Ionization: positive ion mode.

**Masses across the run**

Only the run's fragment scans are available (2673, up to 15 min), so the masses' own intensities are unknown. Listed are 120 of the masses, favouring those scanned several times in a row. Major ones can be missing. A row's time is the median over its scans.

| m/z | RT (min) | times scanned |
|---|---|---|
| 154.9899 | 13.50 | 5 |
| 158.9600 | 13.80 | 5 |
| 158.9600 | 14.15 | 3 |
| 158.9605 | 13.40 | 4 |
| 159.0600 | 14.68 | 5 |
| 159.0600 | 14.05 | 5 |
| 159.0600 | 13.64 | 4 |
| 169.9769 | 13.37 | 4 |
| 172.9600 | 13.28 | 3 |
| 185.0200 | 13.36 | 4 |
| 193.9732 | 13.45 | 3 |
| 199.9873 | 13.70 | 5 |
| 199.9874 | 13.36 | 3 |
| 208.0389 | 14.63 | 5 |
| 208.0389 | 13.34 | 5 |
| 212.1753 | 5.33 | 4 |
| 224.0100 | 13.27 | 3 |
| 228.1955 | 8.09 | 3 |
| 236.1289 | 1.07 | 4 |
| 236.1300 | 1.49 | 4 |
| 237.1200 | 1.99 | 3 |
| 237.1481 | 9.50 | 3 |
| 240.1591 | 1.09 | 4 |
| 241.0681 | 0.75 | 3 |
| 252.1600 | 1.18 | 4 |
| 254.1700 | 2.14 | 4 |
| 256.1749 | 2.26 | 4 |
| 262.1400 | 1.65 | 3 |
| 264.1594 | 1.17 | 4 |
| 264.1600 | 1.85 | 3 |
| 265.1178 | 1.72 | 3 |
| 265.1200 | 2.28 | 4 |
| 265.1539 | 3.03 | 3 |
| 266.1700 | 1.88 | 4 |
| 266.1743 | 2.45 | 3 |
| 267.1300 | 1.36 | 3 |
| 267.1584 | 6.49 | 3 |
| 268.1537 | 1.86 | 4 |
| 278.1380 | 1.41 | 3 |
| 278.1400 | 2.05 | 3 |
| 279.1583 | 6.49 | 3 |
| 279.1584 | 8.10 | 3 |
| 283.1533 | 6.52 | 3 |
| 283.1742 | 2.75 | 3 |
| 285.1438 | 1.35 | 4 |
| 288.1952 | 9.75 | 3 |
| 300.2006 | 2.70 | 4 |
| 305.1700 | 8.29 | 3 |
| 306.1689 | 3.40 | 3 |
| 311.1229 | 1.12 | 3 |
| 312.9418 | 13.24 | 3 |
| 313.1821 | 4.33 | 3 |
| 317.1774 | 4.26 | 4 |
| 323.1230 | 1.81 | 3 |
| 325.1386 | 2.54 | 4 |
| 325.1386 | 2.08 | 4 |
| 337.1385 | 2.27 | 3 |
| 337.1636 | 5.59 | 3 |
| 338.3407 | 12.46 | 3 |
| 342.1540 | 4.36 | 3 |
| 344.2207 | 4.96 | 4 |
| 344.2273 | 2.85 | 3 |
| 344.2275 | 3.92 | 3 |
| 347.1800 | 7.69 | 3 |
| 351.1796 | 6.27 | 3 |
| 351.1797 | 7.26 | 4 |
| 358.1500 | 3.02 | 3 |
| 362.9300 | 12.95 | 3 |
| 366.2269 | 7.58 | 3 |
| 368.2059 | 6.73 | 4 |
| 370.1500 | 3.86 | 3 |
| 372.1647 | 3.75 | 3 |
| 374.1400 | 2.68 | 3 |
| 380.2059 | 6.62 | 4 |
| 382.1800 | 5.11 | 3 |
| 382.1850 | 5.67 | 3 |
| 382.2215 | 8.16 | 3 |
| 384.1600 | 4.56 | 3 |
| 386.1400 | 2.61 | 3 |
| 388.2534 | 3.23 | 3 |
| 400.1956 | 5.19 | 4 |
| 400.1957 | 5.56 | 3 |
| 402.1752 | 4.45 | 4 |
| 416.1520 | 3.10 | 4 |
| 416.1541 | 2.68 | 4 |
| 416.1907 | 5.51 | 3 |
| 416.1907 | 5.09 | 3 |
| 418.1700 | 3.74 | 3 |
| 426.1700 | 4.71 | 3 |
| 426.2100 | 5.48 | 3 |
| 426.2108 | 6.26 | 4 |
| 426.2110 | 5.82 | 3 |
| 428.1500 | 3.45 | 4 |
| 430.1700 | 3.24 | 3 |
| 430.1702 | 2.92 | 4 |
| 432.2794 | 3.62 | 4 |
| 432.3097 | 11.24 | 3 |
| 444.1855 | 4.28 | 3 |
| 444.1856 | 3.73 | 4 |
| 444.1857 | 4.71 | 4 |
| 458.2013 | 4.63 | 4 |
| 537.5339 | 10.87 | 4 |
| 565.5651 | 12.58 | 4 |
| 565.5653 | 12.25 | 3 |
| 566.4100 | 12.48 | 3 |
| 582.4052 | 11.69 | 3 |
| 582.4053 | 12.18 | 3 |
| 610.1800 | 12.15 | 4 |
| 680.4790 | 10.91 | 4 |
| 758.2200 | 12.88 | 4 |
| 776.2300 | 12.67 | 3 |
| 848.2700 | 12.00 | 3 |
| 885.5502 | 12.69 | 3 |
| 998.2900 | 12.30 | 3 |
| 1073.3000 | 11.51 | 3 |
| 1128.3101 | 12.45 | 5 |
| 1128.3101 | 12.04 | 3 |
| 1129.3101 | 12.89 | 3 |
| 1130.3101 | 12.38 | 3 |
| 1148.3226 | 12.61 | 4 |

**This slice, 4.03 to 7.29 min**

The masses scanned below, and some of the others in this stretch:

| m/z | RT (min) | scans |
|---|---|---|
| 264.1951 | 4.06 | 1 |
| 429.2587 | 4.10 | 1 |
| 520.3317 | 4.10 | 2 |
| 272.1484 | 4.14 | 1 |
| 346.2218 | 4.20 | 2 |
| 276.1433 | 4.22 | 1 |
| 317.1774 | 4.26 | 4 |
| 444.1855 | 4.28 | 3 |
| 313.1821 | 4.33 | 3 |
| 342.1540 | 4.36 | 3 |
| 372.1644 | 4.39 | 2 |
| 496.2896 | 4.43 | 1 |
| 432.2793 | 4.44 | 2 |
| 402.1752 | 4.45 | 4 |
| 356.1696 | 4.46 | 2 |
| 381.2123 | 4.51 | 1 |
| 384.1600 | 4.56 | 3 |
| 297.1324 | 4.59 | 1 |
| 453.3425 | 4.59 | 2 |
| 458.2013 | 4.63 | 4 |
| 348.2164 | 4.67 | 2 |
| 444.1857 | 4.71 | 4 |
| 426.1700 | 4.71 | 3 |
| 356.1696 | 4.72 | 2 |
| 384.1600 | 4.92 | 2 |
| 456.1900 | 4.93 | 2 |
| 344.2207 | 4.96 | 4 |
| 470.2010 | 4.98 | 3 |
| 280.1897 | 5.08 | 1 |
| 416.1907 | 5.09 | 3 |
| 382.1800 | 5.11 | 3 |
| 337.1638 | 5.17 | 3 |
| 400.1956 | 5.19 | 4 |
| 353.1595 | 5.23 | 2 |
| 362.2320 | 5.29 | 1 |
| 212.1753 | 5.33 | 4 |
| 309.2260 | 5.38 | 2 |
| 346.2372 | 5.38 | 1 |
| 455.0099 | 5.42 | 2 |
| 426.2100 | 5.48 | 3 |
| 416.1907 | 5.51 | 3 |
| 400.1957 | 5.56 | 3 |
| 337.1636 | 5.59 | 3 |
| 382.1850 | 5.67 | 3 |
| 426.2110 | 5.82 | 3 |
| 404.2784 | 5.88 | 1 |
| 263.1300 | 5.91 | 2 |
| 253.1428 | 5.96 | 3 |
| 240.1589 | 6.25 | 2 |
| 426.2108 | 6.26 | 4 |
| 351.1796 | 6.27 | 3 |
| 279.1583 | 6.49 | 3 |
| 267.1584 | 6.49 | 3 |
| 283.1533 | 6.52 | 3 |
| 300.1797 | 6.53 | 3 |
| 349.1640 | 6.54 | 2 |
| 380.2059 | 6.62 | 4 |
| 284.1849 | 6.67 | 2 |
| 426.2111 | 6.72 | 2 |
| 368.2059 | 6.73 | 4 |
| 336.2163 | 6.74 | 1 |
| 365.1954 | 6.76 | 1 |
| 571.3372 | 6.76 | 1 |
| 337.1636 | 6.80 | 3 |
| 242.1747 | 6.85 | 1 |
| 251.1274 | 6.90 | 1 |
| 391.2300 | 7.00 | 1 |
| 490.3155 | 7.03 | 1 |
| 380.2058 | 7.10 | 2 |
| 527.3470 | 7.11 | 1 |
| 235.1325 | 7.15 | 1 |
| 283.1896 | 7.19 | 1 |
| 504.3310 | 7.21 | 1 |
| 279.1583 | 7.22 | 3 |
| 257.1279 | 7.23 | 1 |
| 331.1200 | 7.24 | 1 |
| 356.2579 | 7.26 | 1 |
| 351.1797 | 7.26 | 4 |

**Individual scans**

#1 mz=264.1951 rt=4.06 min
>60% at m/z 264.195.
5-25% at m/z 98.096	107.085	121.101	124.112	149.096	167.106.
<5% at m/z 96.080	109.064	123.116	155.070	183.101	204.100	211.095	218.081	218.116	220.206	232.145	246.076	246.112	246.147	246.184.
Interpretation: The ion is C16H26NO2+. (p = 1.00).
Peak assignments: 264.195 precursor | 246.184 C16H24NO+ (H2O lost) | 232.145 C15H20O2+• | 220.206 C15H26N+ (CO2 lost) | 167.106 C10H15O2+ (C6H11N lost) | 149.096 C10H13O+ | 124.112 C8H14N+ | 123.116 C9H15+ | 109.064 C7H9O+ | 107.085 C8H11+ | 98.096 C6H12N+ | 96.080 C6H10N+

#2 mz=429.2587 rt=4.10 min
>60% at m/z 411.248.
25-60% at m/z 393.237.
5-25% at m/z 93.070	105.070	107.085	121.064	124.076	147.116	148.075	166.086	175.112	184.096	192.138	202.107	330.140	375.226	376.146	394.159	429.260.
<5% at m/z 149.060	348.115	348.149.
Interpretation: Likely formula C21H36N2O7 ([M+H]+, ion C21H37N2O7+). (p = 0.96).
Peak assignments: 429.260 precursor | 411.248 C21H35N2O6+ (H2O lost) | 393.237 C21H33N2O5+ (2 H2O lost) | 375.226 C21H31N2O4+ (3 H2O lost) | 202.107 C9H16NO4+ | 192.138 C12H18NO+ | 184.096 C9H14NO3+ | 175.112 C12H15O+ | 166.086 C9H12NO2+ | 149.060 C9H9O2+ | 148.075 C9H10NO+ | 147.116 C11H15+ | 124.076 C7H10NO+ | 121.064 C8H9O+ | 107.085 C8H11+ | 105.070 C8H9+ | 93.070 C7H9+

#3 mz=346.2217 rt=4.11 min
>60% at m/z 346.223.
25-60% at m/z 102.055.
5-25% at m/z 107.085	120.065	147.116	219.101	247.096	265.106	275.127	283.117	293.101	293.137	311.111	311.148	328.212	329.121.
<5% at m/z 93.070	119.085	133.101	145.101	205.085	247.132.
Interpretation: Likely formula C17H31NO6 ([M+H]+, ion C17H32NO6+). (p = 0.84).
Candidates for C17H31NO6 [M+H]+, with the chance of each: 18% CC(O)C(NC(=O)CCCCCCCCCCCC(=O)O)C(=O)O | 82% not listed
Peak assignments: 346.223 precursor | 328.212 C17H30NO5+ (H2O lost) | 247.132 C15H19O3+ | 147.116 C11H15+ | 120.065 C4H10NO3+ | 119.085 C9H11+ | 107.085 C8H11+ | 102.055 C4H8NO2+ | 93.070 C7H9+

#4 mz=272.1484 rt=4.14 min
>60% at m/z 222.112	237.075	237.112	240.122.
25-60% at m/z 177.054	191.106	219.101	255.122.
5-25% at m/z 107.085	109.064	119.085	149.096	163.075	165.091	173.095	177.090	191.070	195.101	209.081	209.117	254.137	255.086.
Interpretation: The ion is C13H22NO5+. (p = 1.00).
Peak assignments: 255.122 C13H19O5+ (NH3 lost) | 254.137 C13H20NO4+ (H2O lost) | 240.122 C12H18NO4+ (CH4O lost) | 237.112 C13H17O4+ (H2O + NH3 lost) | 222.112 C12H16NO3+ | 219.101 C13H15O3+ (2 H2O + NH3 lost) | 209.117 C12H17O3+ (CH5NO2 lost) | 209.081 C11H13O4+ | 195.101 C11H15O3+ (C2H7NO2 lost) | 191.106 C12H15O2+ | 191.070 C11H11O3+ | 177.090 C11H13O2+ | 177.054 C10H9O3+ | 173.095 C12H13O+ | 165.091 C10H13O2+ | 163.075 C10H11O2+ | 149.096 C10H13O+ | 119.085 C9H11+ | 109.064 C7H9O+ | 107.085 C8H11+

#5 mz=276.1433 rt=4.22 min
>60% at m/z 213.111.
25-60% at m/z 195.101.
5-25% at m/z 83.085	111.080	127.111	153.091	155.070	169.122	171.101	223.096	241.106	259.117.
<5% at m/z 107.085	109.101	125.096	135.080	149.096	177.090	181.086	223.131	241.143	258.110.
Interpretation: The ion is C12H22NO6+. (p = 1.00).
Peak assignments: 259.117 C12H19O6+ (NH3 lost) | 241.106 C12H17O5+ (H2O + NH3 lost) | 223.096 C12H15O4+ (2 H2O + NH3 lost) | 213.111 C11H17O4+ (CH5NO2 lost) | 195.101 C11H15O3+ | 171.101 C9H15O3+ | 169.122 C10H17O2+ | 155.070 C8H11O3+ | 153.091 C9H13O2+ | 127.111 C8H15O+ | 111.080 C7H11O+ | 109.101 C8H13+ | 83.085 C6H11+

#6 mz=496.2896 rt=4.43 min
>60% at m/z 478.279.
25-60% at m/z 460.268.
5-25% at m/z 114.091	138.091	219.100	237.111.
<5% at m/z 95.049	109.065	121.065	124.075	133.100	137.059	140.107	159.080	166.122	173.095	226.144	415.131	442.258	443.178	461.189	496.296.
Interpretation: The ion is C26H42NO8+. (p = 1.00).
Peak assignments: 478.279 C26H40NO7+ (H2O lost) | 460.268 C26H38NO6+ (2 H2O lost) | 237.111 C13H17O4+ | 219.100 C13H15O3+ | 138.091 C8H12NO+ | 114.091 C6H12NO+

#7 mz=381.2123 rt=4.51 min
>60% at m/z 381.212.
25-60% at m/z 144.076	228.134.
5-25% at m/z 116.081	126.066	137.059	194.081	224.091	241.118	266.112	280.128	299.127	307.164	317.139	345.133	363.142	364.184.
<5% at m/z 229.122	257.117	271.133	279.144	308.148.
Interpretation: Best ion formula, uncertain: C18H29N4O5+. (p = 0.72).
Peak assignments: 381.212 precursor | 308.148 C16H22NO5+ (C2H7N3 lost) | 307.164 C16H23N2O4+ (C2H6N2O lost) | 299.127 C16H17N3O3+• | 280.128 C13H18N3O4+ | 279.144 C13H19N4O3+ | 266.112 C12H16N3O4+ | 257.117 C16H17O3+ | 241.118 C11H17N2O4+ | 229.122 C15H17O2+ | 228.134 C10H18N3O3+ | 224.091 C11H14NO4+ | 194.081 C10H12NO3+ | 144.076 C5H10N3O2+ | 137.059 C8H9O2+ | 126.066 C5H8N3O+ | 116.081 C4H10N3O+

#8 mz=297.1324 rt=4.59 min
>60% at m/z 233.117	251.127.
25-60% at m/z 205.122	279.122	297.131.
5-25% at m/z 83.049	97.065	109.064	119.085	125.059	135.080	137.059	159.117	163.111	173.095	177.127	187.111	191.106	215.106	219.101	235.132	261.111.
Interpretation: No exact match. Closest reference: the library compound, CC1C(=O)OC2C1CCC1(C)C(=O)C(=O)C(O)C(C)C21 ([M+H]+ 281.1384), shifted by +15.9949 (+O). Ion C15H21O6+, neutral C15H20O6. Treat the relationship as a lead only.
Peak assignments: 297.131 precursor | 279.122 C15H19O5+ (H2O lost) | 261.111 C15H17O4+ (2 H2O lost) | 251.127 C14H19O4+ (CH2O2 lost) | 235.132 C14H19O3+ (CH2O3 lost) | 233.117 C14H17O3+ (CH2O2 + H2O lost) | 215.106 C14H15O2+ | 205.122 C13H17O2+ (C2H4O4 lost) | 191.106 C12H15O2+ | 187.111 C13H15O+ | 177.127 C12H17O+ | 173.095 C12H13O+ | 163.111 C11H15O+ | 135.080 C9H11O+ | 125.059 C7H9O2+ | 119.085 C9H11+ | 109.064 C7H9O+ | 97.065 C6H9O+ | 83.049 C5H7O+

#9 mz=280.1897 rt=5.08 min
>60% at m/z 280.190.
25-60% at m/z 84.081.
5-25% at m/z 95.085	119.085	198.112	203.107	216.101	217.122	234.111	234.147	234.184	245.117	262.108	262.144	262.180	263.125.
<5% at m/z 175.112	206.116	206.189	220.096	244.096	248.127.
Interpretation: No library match. Formula: undetermined. Losses from the precursor: H2O to 262.180, CH2O2 to 234.184, C2H2O3 to 206.189. Low-mass fragments fit 119.085 C9H11+, 95.085 C7H11+, 84.081 C5H10N+. Commonly read as 84.081 (lysine or pipecolate immonium), though other structures fit.

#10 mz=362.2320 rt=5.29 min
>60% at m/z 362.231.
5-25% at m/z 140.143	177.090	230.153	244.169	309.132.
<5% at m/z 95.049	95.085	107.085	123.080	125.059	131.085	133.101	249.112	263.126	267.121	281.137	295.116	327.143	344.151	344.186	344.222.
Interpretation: Best ion formula, uncertain: C21H32NO4+. (p = 0.72).
Peak assignments: 362.231 precursor | 344.222 C21H30NO3+ (H2O lost) | 263.126 C15H19O4+ (C6H13N lost) | 249.112 C14H17O4+ | 244.169 C16H22NO+ | 230.153 C15H20NO+ | 177.090 C11H13O2+ | 140.143 C9H18N+ | 131.085 C10H11+ | 125.059 C7H9O2+ | 123.080 C8H11O+ | 107.085 C8H11+ | 95.085 C7H11+ | 95.049 C6H7O+

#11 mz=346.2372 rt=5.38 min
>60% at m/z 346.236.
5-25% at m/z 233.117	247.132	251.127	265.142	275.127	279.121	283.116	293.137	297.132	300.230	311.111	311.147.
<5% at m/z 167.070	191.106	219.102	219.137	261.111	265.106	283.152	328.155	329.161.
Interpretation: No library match. Formula: undetermined.

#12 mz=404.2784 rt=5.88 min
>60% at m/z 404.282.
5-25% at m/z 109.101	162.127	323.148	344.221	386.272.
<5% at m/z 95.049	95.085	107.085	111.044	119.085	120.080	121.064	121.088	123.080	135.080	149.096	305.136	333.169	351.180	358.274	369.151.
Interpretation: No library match. Formula: undetermined. Losses from the precursor: CH2O2 to 358.274. Low-mass fragments fit 162.127 C11H16N+, 149.096 C10H13O+, 123.080 C8H11O+, 120.080 C8H10N+, 119.085 C9H11+, 111.044 C6H7O2+, 109.101 C8H13+, 107.085 C8H11+, 95.085 C7H11+, 95.049 C6H7O+. Commonly read as 120.080 (phenylalanine immonium), though other structures fit.

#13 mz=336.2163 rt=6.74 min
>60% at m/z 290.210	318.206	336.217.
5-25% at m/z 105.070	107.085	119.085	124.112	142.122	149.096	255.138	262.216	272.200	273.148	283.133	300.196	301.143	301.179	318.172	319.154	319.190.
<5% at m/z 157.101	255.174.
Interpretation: The ion is C19H30NO4+. (p = 1.00).
Peak assignments: 336.217 precursor | 319.190 C19H27O4+ (NH3 lost) | 318.206 C19H28NO3+ (H2O lost) | 301.179 C19H25O3+ (H2O + NH3 lost) | 300.196 C19H26NO2+ (2 H2O lost) | 290.210 C18H28NO2+ (CH2O2 lost) | 273.148 C17H21O3+ | 272.200 C18H26NO+ (CH2O2 + H2O lost) | 262.216 C17H28NO+ (C2H2O3 lost) | 255.174 C18H23O+ | 255.138 C17H19O2+ | 157.101 C12H13+ | 149.096 C10H13O+ | 142.122 C8H16NO+ | 124.112 C8H14N+ | 119.085 C9H11+ | 107.085 C8H11+ | 105.070 C8H9+

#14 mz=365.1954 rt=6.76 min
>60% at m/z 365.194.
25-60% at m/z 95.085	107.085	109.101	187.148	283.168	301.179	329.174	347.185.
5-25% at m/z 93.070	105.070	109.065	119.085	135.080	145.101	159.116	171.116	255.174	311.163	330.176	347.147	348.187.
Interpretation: Likely formula C20H28O6 ([M+H]+, ion C20H29O6+). (p = 0.92).
Peak assignments: 365.194 precursor | 347.185 C20H27O5+ (H2O lost) | 329.174 C20H25O4+ (2 H2O lost) | 311.163 C20H23O3+ (3 H2O lost) | 301.179 C19H25O3+ (CH2O2 + H2O lost) | 283.168 C19H23O2+ | 255.174 C18H23O+ | 187.148 C14H19+ | 171.116 C13H15+ | 159.116 C12H15+ | 135.080 C9H11O+ | 119.085 C9H11+ | 109.101 C8H13+ | 109.065 C7H9O+ | 107.085 C8H11+ | 105.070 C8H9+ | 95.085 C7H11+ | 93.070 C7H9+

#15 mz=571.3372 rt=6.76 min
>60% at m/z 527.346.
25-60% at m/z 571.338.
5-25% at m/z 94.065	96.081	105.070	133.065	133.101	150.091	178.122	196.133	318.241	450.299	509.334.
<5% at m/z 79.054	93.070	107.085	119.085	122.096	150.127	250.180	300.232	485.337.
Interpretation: Likely formula C32H46N2O7 ([M+H]+, ion C32H47N2O7+). (p = 0.90).
Peak assignments: 571.338 precursor | 527.346 C31H47N2O5+ (CO2 lost) | 509.334 C31H45N2O4+ (CH2O3 lost) | 485.337 C29H45N2O4+ (C3H2O3 lost) | 450.299 C29H40NO3+ | 318.241 C20H32NO2+ | 250.180 C15H24NO2+ | 196.133 C11H18NO2+ | 178.122 C11H16NO+ | 150.127 C10H16N+ | 150.091 C9H12NO+ | 133.065 C9H9O+ | 119.085 C9H11+ | 107.085 C8H11+ | 105.070 C8H9+ | 96.081 C6H10N+ | 94.065 C6H8N+ | 93.070 C7H9+

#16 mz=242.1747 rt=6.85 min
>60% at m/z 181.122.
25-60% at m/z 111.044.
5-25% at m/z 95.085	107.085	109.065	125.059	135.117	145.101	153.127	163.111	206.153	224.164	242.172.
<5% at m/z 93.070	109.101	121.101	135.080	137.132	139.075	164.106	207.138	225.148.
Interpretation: The ion is C13H24NO3+. (p = 1.00).
Peak assignments: 242.172 precursor | 225.148 C13H21O3+ (NH3 lost) | 224.164 C13H22NO2+ (H2O lost) | 206.153 C13H20NO+ (2 H2O lost) | 181.122 C11H17O2+ (C2H7NO lost) | 163.111 C11H15O+ | 153.127 C10H17O+ (C3H7NO2 lost) | 135.117 C10H15+ | 125.059 C7H9O2+ | 111.044 C6H7O2+ | 109.065 C7H9O+ | 107.085 C8H11+ | 95.085 C7H11+ | 93.070 C7H9+

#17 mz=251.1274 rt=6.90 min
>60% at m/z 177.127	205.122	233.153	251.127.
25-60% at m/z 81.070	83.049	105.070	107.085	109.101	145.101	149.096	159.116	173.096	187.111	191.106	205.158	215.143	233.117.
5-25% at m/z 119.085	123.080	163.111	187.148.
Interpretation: Likely formula C14H18O4 ([M+H]+, ion C14H19O4+). (p = 0.89).
Peak assignments: 251.127 precursor | 233.117 C14H17O3+ (H2O lost) | 205.122 C13H17O2+ (CH2O2 lost) | 191.106 C12H15O2+ (C2H4O2 lost) | 187.111 C13H15O+ (CH2O2 + H2O lost) | 177.127 C12H17O+ (C2H2O3 lost) | 173.096 C12H13O+ (C2H6O3 lost) | 163.111 C11H15O+ (C3H4O3 lost) | 159.116 C12H15+ (C2H4O4 lost) | 149.096 C10H13O+ | 123.080 C8H11O+ | 119.085 C9H11+ | 109.101 C8H13+ | 107.085 C8H11+ | 105.070 C8H9+ | 83.049 C5H7O+ | 81.070 C6H9+

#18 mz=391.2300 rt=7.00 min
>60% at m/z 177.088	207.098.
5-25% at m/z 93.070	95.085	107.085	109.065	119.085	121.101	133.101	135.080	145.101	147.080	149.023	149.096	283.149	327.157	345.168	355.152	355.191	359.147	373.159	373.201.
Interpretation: Likely Hexa(methoxymethyl)melamine, COCN(COC)c1nc(N(COC)COC)nc(N(COC)COC)n1 or a close isomer (C15H30N6O6, [M+H]+). (p = 0.81). Class: Organonitrogen compounds.
Candidates for C15H30N6O6 [M+H]+, with the chance of each: 41% Hexa(methoxymethyl)melamine, COCN(COC)c1nc(N(COC)COC)nc(N(COC)COC)n1 | 59% not listed
Peak assignments: 207.098 C8H11N6O+ | 177.088 C7H9N6+ | 149.096 C10H13O+ | 149.023 C8H5O3+ | 147.080 C10H11O+ | 135.080 C9H11O+ | 119.085 C9H11+ | 109.065 C7H9O+ | 107.085 C8H11+ | 95.085 C7H11+ | 93.070 C7H9+

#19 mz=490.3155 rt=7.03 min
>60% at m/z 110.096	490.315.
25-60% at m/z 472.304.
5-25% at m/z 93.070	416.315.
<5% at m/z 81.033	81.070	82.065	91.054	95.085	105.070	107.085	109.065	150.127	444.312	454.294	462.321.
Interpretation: The ion is C28H44NO6+. (p = 1.00).
Peak assignments: 490.315 precursor | 472.304 C28H42NO5+ (H2O lost) | 416.315 C26H42NO3+ (C2H2O3 lost) | 110.096 C7H12N+ | 93.070 C7H9+

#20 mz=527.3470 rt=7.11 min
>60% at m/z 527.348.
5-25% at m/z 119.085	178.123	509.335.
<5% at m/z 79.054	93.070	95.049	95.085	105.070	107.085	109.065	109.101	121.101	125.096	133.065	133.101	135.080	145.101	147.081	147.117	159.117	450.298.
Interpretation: Best ion formula, uncertain: C31H47N2O5+. (p = 0.57).
Peak assignments: 527.348 precursor | 509.335 C31H45N2O4+ (H2O lost) | 450.298 C29H40NO3+ (C2H7NO2 lost) | 178.123 C11H16NO+ | 159.117 C12H15+ | 147.117 C11H15+ | 147.081 C10H11O+ | 135.080 C9H11O+ | 133.065 C9H9O+ | 125.096 C8H13O+ | 119.085 C9H11+ | 109.101 C8H13+ | 109.065 C7H9O+ | 107.085 C8H11+ | 105.070 C8H9+ | 95.085 C7H11+ | 95.049 C6H7O+ | 93.070 C7H9+ | 79.054 C6H7+

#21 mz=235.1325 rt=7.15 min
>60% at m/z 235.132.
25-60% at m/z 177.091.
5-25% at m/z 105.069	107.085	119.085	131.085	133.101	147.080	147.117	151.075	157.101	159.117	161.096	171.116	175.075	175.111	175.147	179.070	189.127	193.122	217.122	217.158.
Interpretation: Level 3: related to the [M+H-H2O]+ ion of artemisinin, CC1CCC2C(C)C(=O)OC3OC4(C)CCC1C32OO4, with -CH2O (-30.0106 Da). Ion formula C14H19O3+. The link is tentative.
Peak assignments: 235.132 precursor | 217.122 C14H17O2+ (H2O lost) | 189.127 C13H17O+ (CH2O2 lost) | 177.091 C11H13O2+ (C3H6O lost) | 175.111 C12H15O+ (C2H4O2 lost) | 171.116 C13H15+ (CH2O2 + H2O lost) | 161.096 C11H13O+ (C3H6O2 lost) | 159.117 C12H15+ (C2H4O3 lost) | 157.101 C12H13+ (C2H6O3 lost) | 151.075 C9H11O2+ (C5H8O lost) | 147.117 C11H15+ (C3H4O3 lost) | 147.080 C10H11O+ (C4H8O2 lost) | 131.085 C10H11+ | 119.085 C9H11+ | 107.085 C8H11+ | 105.069 C8H9+

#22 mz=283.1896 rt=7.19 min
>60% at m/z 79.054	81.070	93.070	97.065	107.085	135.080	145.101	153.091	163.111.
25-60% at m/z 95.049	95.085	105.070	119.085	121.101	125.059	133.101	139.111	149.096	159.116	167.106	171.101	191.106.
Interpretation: The ion is C16H27O4+. (p = 1.00).
Peak assignments: 171.101 C9H15O3+ | 167.106 C10H15O2+ | 163.111 C11H15O+ | 153.091 C9H13O2+ | 149.096 C10H13O+ | 139.111 C9H15O+ | 135.080 C9H11O+ | 125.059 C7H9O2+ | 119.085 C9H11+ | 107.085 C8H11+ | 105.070 C8H9+ | 97.065 C6H9O+ | 95.085 C7H11+ | 95.049 C6H7O+ | 93.070 C7H9+ | 81.070 C6H9+ | 79.054 C6H7+

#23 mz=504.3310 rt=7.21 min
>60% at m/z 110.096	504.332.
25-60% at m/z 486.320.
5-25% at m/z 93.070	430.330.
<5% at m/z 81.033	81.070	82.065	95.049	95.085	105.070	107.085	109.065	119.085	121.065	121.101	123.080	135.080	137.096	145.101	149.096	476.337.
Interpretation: The ion is C29H46NO6+. (p = 1.00).
Peak assignments: 504.332 precursor | 486.320 C29H44NO5+ (H2O lost) | 430.330 C27H44NO3+ (C2H2O3 lost) | 110.096 C7H12N+ | 109.065 C7H9O+ | 93.070 C7H9+ | 81.070 C6H9+

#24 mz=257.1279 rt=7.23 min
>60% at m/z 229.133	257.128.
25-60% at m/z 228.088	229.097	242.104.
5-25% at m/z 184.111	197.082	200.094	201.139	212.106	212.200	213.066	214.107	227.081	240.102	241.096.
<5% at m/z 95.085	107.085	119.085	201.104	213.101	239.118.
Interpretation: The ion is C15H17N2O2+. (p = 1.00).
Peak assignments: 257.128 precursor | 242.104 C14H14N2O2+• | 241.096 C14H13N2O2+ (CH4 lost) | 240.102 C15H14NO2+ (NH3 lost) | 239.118 C15H15N2O+ (H2O lost) | 229.133 C14H17N2O+ (CO lost) | 229.097 C13H13N2O2+ (C2H4 lost) | 228.088 C13H12N2O2+• | 227.081 C13H11N2O2+ (C2H6 lost) | 213.101 C13H13N2O+ (C2H4O lost) | 213.066 C12H9N2O2+ (C3H8 lost) | 212.106 C14H14NO+ (CH3NO lost) | 201.139 C13H17N2+ (C2O2 lost) | 200.094 C12H12N2O+• | 184.111 C13H14N+ (C2H3NO2 lost) | 119.085 C9H11+ | 107.085 C8H11+ | 95.085 C7H11+

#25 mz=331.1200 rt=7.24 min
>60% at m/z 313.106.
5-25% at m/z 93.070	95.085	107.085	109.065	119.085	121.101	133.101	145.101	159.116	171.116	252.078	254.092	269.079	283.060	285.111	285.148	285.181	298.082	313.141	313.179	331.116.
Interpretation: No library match. Formula: undetermined. Low-mass fragments fit 171.116 C13H15+, 159.116 C12H15+, 119.085 C9H11+, 109.065 C7H9O+, 107.085 C8H11+, 95.085 C7H11+, 93.070 C7H9+.

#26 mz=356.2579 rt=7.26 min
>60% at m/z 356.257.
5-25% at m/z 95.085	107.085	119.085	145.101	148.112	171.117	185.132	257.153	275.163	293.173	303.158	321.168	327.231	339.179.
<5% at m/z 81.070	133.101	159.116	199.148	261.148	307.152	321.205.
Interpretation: Likely formula C23H33NO2 ([M+H]+, ion C23H34NO2+). (p = 0.78).
Peak assignments: 356.257 precursor | 327.231 C22H31O2+ (CH3N lost) | 257.153 C17H21O2+ (C6H13N lost) | 199.148 C15H19+ | 185.132 C14H17+ | 171.117 C13H15+ | 159.116 C12H15+ | 148.112 C10H14N+ | 119.085 C9H11+ | 107.085 C8H11+ | 95.085 C7H11+ | 81.070 C6H9+

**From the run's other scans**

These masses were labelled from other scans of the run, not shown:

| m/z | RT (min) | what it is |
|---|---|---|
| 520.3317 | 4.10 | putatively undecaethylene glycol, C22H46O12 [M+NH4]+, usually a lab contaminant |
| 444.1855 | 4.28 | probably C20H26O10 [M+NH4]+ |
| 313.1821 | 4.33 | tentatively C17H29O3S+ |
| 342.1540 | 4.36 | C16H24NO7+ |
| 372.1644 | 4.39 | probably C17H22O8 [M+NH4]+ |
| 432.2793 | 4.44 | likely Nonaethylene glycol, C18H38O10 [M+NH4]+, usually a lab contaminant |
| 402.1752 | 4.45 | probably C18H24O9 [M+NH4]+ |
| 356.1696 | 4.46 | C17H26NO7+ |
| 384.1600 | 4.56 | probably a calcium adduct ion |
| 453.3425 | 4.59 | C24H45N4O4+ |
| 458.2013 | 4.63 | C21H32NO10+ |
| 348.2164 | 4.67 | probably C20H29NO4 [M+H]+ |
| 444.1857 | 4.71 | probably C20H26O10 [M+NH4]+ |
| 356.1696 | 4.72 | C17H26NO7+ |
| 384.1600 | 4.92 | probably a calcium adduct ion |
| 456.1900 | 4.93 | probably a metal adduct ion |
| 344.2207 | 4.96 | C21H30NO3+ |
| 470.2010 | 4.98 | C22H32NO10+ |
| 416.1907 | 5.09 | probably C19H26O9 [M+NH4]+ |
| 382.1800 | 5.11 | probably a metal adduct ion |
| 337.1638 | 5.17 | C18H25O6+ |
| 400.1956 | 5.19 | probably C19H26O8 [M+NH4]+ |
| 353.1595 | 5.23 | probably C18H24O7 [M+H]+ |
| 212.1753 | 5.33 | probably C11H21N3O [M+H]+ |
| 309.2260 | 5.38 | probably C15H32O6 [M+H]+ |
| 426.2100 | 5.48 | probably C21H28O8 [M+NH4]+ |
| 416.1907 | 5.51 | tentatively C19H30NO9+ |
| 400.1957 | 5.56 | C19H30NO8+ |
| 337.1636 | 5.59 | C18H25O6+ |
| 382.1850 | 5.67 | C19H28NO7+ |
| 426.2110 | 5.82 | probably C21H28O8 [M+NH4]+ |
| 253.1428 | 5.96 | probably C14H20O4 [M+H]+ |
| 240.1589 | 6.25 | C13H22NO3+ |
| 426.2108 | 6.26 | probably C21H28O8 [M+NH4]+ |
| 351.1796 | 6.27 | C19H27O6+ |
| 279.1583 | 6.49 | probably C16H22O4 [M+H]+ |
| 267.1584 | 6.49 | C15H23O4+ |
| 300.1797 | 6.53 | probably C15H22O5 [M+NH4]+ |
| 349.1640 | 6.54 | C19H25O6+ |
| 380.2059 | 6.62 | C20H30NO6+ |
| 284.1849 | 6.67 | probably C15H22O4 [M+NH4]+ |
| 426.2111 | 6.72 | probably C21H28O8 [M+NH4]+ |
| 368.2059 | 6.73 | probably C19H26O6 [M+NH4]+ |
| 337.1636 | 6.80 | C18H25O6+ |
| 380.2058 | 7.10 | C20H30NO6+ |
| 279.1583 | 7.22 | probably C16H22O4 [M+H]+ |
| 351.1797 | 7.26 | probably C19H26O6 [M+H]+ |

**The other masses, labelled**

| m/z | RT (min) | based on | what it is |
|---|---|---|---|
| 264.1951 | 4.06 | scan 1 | C16H26NO2+ |
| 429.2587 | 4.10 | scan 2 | probably C21H36N2O7 [M+H]+ |
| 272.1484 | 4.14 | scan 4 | C13H22NO5+ |
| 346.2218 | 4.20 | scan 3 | probably C17H31NO6 [M+H]+ |
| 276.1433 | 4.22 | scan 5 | C12H22NO6+ |
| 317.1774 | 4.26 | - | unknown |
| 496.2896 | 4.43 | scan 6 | C26H42NO8+ |
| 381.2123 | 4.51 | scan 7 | tentatively C18H29N4O5+ |
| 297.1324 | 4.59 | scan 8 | probably C15H20O6 [M+H]+ |
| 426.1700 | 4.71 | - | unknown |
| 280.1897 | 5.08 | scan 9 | unknown |
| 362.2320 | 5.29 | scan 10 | tentatively C21H32NO4+ |
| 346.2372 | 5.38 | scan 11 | unknown |
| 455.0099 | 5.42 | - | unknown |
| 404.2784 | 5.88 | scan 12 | unknown |
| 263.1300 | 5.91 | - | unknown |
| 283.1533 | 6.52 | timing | probably [M+H]+ of the molecule that gives 300.1797 (C15H22O5) |
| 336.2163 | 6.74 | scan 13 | C19H30NO4+ |
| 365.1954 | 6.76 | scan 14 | probably C20H28O6 [M+H]+ |
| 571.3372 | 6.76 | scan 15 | probably C32H46N2O7 [M+H]+ |
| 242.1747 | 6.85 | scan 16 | C13H24NO3+ |
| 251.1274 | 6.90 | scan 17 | probably C14H18O4 [M+H]+ |
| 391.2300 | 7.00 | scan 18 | likely Hexa(methoxymethyl)melamine or an isomer, C15H30N6O6 [M+H]+, usually a lab contaminant |
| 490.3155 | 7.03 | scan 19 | C28H44NO6+ |
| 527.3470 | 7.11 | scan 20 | tentatively C31H47N2O5+ |
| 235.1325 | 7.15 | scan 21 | C14H19O3+ |
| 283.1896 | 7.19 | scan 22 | C16H27O4+ |
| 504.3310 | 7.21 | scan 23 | C29H46NO6+ |
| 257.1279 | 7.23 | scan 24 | C15H17N2O2+ |
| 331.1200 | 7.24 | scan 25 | unknown |
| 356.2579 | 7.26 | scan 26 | probably C23H33NO2 [M+H]+ |

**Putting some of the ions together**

- At 6.53 min, 2 masses probably come from one molecule, C15H22O5: 300.1797 [M+NH4]+ and 283.1533 [M+H]+.